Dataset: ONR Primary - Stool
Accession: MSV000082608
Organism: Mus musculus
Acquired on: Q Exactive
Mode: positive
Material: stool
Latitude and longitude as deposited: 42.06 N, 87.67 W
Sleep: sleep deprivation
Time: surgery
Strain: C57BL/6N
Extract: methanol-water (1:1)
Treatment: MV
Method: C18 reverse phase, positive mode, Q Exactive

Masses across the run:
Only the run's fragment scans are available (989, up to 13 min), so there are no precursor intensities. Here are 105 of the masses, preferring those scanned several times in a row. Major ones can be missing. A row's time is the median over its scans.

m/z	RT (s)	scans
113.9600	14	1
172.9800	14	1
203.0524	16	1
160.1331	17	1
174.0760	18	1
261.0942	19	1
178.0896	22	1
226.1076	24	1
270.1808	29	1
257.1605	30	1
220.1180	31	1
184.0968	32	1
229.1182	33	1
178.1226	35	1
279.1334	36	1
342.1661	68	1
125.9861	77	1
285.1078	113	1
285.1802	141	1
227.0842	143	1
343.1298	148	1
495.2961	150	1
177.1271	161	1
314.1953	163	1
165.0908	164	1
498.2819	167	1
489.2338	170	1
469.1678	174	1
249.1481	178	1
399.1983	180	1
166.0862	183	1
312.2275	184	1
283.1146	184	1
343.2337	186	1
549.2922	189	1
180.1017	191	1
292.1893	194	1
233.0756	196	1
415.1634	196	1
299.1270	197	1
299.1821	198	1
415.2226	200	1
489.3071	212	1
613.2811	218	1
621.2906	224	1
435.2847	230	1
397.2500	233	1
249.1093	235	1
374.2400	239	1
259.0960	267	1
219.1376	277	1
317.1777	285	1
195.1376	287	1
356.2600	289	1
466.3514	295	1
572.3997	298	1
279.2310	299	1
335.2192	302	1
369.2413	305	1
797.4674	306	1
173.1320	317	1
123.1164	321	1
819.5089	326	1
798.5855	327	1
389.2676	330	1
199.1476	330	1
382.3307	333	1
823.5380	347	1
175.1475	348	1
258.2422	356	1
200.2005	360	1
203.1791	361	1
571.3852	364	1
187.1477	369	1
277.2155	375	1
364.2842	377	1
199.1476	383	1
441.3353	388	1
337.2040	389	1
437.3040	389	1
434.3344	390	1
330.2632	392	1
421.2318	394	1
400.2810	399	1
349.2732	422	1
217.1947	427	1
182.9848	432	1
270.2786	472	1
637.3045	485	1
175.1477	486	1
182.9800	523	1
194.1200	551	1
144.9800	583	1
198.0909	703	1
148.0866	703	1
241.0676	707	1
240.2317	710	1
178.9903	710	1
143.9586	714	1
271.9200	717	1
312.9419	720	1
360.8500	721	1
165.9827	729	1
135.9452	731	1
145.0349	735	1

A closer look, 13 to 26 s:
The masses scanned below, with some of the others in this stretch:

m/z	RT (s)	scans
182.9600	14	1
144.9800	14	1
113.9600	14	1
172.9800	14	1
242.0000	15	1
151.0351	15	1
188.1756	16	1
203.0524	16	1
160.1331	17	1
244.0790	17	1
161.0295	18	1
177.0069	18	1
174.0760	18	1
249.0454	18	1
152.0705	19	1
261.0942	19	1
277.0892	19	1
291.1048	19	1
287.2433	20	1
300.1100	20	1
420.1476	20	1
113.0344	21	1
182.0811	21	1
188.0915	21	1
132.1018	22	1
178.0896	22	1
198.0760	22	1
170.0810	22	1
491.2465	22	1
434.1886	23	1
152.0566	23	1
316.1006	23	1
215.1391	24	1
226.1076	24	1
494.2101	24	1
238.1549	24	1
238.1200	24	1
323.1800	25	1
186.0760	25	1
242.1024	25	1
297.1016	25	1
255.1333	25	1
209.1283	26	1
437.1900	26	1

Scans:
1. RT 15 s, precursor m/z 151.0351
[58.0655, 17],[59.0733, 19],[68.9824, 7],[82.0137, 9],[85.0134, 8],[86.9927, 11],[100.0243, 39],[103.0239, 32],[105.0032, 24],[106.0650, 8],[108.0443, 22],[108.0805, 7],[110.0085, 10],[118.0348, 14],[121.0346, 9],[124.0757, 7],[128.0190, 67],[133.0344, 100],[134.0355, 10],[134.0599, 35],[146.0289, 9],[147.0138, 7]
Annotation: Probably not a sample metabolite as such: magnesium adduct ion, MgC5H7N2O2+. A better scan would help confirm this. (p = 0.77)

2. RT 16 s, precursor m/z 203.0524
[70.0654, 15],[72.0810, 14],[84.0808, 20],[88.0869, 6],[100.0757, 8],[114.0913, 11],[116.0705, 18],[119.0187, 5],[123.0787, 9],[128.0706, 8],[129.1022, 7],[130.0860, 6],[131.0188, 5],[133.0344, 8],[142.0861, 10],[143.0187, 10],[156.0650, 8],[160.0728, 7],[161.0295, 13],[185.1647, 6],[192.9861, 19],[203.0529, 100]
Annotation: No formula scored well. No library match.

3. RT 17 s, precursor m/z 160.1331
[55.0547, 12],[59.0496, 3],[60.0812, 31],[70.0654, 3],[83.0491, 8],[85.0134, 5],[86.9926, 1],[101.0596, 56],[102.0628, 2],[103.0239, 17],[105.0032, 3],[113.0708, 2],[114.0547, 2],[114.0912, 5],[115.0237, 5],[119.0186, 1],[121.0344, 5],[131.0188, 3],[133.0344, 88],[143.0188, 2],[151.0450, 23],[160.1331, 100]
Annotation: Precursor loses C3H9N to 101.0596. Composition C8H18NO2+; not identified further. A better scan would help confirm this.

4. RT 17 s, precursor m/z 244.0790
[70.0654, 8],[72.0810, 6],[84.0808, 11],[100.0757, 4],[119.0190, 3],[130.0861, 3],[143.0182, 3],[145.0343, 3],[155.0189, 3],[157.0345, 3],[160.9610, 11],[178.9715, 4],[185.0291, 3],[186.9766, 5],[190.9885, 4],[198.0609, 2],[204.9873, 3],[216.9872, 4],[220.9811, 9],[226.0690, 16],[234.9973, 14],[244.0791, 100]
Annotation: Precursor loses H2O to 226.0690. Likely formula C8H15NO6 ([M+Na]+, ion C8H15NNaO6+). A better scan would help confirm this. (p = 0.82).
Structure candidates for C8H15NO6 [M+Na]+, most likely first: N-acetylglucosamine, CC(=O)NC1C(O)OC(CO)C(O)C1O 20% | CN(C=O)C1C(O)OC(CO)C(O)C1O 11% | N-Acetyl-D-Mannosamine, CC(=O)NC(C=O)C(O)C(O)C(O)CO 7% | other 62%

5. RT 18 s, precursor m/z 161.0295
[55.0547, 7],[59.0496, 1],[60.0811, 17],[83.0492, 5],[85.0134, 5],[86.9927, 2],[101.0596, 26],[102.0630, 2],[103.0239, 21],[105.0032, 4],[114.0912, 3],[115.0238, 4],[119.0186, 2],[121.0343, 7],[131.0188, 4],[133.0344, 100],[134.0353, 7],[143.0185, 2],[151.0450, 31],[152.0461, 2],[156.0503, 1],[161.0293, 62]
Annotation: Probably not a sample metabolite as such: magnesium adduct ion, MgC4H9O5+. (p = 0.94)

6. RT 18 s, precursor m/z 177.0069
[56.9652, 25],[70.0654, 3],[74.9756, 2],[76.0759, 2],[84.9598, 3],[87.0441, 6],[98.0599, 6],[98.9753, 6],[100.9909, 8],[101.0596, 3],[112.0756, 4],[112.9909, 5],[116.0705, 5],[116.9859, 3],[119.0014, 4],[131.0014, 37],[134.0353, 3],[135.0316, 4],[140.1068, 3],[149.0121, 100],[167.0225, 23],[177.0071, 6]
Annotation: Probably not a sample metabolite as such: calcium adduct ion, CaC4H9O5+. (p = 0.83)

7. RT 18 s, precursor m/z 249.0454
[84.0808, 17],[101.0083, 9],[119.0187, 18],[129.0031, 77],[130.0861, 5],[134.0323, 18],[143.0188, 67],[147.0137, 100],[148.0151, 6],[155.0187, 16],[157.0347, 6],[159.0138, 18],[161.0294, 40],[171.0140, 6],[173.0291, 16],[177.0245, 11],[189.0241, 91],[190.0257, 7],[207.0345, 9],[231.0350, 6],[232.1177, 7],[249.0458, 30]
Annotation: Precursor loses C2H4O2 to 189.0241. No formula scored well. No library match.

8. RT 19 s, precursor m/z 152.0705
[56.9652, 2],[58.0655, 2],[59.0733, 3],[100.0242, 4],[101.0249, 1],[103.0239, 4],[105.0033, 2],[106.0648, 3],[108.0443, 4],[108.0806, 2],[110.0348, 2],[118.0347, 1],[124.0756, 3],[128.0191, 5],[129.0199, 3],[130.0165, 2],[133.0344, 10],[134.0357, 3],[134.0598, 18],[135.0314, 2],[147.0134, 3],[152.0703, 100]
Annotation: Precursor loses H2O to 134.0598, CO to 124.0756, CH2O2 to 106.0648. Composition C8H10NO2+; not identified further. May be an in-source fragment.

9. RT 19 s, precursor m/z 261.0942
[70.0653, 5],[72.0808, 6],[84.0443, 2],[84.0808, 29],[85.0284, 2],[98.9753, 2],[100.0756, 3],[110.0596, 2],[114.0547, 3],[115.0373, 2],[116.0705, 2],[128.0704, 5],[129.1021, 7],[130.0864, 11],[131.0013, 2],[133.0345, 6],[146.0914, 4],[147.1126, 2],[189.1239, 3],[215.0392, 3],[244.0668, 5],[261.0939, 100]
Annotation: Precursor loses NH3 to 244.0668. Low-mass fragments fit 130.0864 C6H12NO2+, 129.1021 C6H13N2O+, 84.0808 C5H10N+, 72.0808 C4H10N+, 70.0653 C4H8N+. Commonly read as 84.0808 (lysine or pipecolate immonium), 70.0653 (proline immonium), though other structures fit. Tentative formulas, best first: C7H13N6O5+, score 0.08. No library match.

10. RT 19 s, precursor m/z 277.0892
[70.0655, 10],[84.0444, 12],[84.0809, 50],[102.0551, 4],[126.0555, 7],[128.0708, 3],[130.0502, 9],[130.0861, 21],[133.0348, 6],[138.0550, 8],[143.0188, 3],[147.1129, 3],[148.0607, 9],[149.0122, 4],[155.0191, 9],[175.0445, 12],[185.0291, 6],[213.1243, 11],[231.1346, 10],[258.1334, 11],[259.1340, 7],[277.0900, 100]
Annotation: Low-mass fragments fit 130.0861 C6H12NO2+, 130.0502 C5H8NO3+, 84.0809 C5H10N+, 84.0444 C4H6NO+, 70.0655 C4H8N+. Commonly read as 84.0809 (lysine or pipecolate immonium), 84.0444 (glutamate or glutamine fragment), 70.0655 (proline immonium), though other structures fit. No formula scored well. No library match.

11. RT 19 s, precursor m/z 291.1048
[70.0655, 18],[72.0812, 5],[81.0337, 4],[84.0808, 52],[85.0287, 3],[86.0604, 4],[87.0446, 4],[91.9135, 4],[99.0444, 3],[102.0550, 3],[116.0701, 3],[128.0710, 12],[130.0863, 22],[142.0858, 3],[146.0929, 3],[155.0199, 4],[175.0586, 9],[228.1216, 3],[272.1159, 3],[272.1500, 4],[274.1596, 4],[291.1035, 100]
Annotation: Low-mass fragments fit 130.0863 C6H12NO2+, 128.0710 C6H10NO2+, 84.0808 C5H10N+, 72.0812 C4H10N+, 70.0655 C4H8N+. Commonly read as 84.0808 (lysine or pipecolate immonium), 70.0655 (proline immonium), though other structures fit. No formula scored well. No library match.

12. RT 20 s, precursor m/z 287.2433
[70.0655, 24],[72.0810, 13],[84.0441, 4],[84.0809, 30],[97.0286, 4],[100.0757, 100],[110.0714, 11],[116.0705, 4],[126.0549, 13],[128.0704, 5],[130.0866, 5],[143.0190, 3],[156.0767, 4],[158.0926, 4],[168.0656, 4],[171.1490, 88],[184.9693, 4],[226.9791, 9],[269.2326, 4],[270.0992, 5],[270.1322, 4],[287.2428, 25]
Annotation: [M+H]+ of C14H30N4O2; best candidate, uncertain: N1,N12-Diacetylspermine, CC(=O)NCCCNCCCCNCCCNC(C)=O. (p = 0.69). Likely class: Carboximidic acids and derivatives.
Structure candidates for C14H30N4O2 [M+H]+, most likely first: N1,N12-Diacetylspermine, CC(=O)NCCCNCCCCNCCCNC(C)=O 69% | other 31%

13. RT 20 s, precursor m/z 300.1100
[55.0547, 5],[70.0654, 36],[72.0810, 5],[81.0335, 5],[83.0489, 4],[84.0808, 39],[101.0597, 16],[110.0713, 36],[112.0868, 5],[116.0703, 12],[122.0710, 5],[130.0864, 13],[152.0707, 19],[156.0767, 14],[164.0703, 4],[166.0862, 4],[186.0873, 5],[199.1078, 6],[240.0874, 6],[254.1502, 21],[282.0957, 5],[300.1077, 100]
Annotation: Low-mass fragments fit 152.0707 C8H10NO2+, 110.0713 C5H8N3+, 101.0597 C5H9O2+, 84.0808 C5H10N+, 70.0654 C4H8N+. Commonly read as 110.0713 (histidine immonium), 84.0808 (lysine or pipecolate immonium), 70.0654 (proline immonium), though other structures fit. Tentative formulas, best first: C13H19ClN3O3+, score 0.22. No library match.

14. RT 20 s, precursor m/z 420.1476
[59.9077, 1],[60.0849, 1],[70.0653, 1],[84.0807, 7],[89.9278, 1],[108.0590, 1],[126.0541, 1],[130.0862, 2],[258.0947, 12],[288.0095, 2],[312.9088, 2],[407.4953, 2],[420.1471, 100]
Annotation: Precursor loses C6H10O5 to 258.0947. Tentative composition C15H27NNaO11+. (p = 0.60)

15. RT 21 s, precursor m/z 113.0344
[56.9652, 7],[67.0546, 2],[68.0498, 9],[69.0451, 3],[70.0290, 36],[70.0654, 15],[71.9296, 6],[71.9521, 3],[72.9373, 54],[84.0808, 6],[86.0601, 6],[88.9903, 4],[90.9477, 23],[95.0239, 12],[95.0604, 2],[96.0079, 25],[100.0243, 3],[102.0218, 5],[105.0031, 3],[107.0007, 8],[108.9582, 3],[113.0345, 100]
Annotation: Precursor loses NH3 to 96.0079, H2O to 95.0239, HNCO to 70.0290. Fragment formulas: 96.0079 C4H2NO2+, 95.0239 C4H3N2O+, 70.0290 C3H4NO+. [M+H]+ of C4H4N2O2, probably Uracil, O=c1cc[nH]c(=O)[nH]1.

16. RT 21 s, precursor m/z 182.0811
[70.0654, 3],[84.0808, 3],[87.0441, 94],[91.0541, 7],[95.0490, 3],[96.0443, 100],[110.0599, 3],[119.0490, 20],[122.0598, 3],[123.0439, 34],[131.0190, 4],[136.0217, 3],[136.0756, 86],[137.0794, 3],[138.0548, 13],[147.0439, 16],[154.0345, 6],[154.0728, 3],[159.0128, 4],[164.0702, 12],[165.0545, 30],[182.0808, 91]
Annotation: Precursor loses NH3 to 165.0545, H2O to 164.0702, H2O + NH3 to 147.0439, CH2O2 to 136.0756. [M+H]+ of C9H11NO3; best candidate, uncertain: Tyrosine, NC(Cc1ccc(O)cc1)C(=O)O. (p = 0.66).
Structure candidates for C9H11NO3 [M+H]+, most likely first: Tyrosine, NC(Cc1ccc(O)cc1)C(=O)O 66% | other 34%

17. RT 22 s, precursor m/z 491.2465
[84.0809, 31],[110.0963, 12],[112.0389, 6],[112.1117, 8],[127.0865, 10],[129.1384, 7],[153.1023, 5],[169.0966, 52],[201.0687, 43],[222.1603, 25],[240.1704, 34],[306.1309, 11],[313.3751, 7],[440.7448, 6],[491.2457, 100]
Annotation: Low-mass fragments fit 129.1384 C7H17N2+, 127.0865 C6H11N2O+, 112.1117 C7H14N+, 110.0963 C7H12N+, 84.0809 C5H10N+. Commonly read as 84.0809 (lysine or pipecolate immonium), though other structures fit. Tentative formulas, best first: C28H35N4O2S+, score 0.19. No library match.

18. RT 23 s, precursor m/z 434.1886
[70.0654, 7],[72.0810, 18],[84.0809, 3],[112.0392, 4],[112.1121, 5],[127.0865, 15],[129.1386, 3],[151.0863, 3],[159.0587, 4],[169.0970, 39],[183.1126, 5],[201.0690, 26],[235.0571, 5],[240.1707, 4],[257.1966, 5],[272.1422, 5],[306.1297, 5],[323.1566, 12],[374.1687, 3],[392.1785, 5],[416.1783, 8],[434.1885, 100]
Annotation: Precursor loses H2O to 416.1783, C2H2O to 392.1785. Likely formula C17H31N5O4S2 ([M+H]+, ion C17H32N5O4S2+). (p = 0.87) Likely class: Carboxylic acids and derivatives.

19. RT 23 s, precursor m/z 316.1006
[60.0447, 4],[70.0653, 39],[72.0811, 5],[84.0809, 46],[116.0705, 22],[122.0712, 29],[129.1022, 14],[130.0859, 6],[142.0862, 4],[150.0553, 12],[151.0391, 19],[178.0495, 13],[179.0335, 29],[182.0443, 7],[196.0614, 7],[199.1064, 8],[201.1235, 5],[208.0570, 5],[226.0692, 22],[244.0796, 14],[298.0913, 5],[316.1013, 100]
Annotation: Precursor loses H2O to 298.0913. [M+Na]+ of C11H19NO8; a weak lead is N-Acetylmuramic Acid, CC(=O)NC1C(O)OC(CO)C(O)C1OC(C)C(=O)O or something close to it. (p = 0.58).
Structure candidates for C11H19NO8 [M+Na]+, most likely first: N-Acetylmuramic Acid, CC(=O)NC1C(O)OC(CO)C(O)C1OC(C)C(=O)O 52% | other 48%

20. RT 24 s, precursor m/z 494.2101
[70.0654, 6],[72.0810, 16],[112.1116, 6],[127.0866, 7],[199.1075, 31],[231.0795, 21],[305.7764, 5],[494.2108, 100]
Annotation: Low-mass fragments fit 127.0866 C6H11N2O+, 112.1116 C7H14N+, 72.0810 C4H10N+, 70.0654 C4H8N+. Commonly read as 70.0654 (proline immonium), though other structures fit. Tentative formulas, best first: C27H32N3O4S+, score 0.43. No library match.

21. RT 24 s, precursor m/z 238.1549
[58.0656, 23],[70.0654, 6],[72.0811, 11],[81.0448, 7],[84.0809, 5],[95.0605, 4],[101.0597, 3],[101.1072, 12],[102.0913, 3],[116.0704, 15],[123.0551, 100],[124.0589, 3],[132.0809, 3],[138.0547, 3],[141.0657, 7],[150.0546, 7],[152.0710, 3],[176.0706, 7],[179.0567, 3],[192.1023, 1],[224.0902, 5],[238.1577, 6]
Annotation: Tentative composition C12H20N3O2+. A better scan would help confirm this. (p = 0.89)

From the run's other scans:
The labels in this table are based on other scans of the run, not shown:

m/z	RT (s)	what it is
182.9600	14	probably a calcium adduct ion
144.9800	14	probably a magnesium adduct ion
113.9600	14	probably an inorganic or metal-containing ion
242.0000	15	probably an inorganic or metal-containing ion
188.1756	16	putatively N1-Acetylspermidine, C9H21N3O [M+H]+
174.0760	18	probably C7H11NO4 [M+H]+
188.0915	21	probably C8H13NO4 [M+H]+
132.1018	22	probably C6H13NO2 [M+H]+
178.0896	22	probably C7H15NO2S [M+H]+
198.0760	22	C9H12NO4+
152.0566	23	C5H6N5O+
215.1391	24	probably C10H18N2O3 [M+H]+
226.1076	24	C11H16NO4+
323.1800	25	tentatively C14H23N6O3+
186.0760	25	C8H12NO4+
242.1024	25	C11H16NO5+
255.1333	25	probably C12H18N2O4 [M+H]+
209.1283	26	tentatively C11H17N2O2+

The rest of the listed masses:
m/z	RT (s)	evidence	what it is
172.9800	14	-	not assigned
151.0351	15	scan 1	probably a magnesium adduct ion
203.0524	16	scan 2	not assigned
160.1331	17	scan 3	probably C8H18NO2+
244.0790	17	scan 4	probably C8H15NO6 [M+Na]+
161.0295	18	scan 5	probably a magnesium adduct ion
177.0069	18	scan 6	probably a calcium adduct ion
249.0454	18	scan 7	not assigned
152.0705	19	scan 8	probably C8H10NO2+
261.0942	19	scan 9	not assigned
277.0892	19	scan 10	not assigned
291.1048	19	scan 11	not assigned
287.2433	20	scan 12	tentatively N1,N12-Diacetylspermine, C14H30N4O2 [M+H]+
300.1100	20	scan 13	not assigned
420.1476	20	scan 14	tentatively C15H27NNaO11+
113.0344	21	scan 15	likely Uracil, C4H4N2O2 [M+H]+
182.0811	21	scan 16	tentatively Tyrosine, C9H11NO3 [M+H]+
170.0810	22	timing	probably [M+H-H2O]+ of the molecule that gives 188.0915 (C8H13NO4)
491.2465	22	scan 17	not assigned
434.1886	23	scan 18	probably C17H31N5O4S2 [M+H]+
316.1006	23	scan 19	tentatively N-Acetylmuramic Acid or an isomer, C11H19NO8 [M+Na]+
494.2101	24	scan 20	not assigned
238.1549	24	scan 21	tentatively C12H20N3O2+
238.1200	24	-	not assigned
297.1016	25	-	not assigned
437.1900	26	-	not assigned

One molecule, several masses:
- At 21 s, 2 masses probably come from one molecule, C8H13NO4: 188.0915 [M+H]+ and 170.0810 [M+H-H2O]+.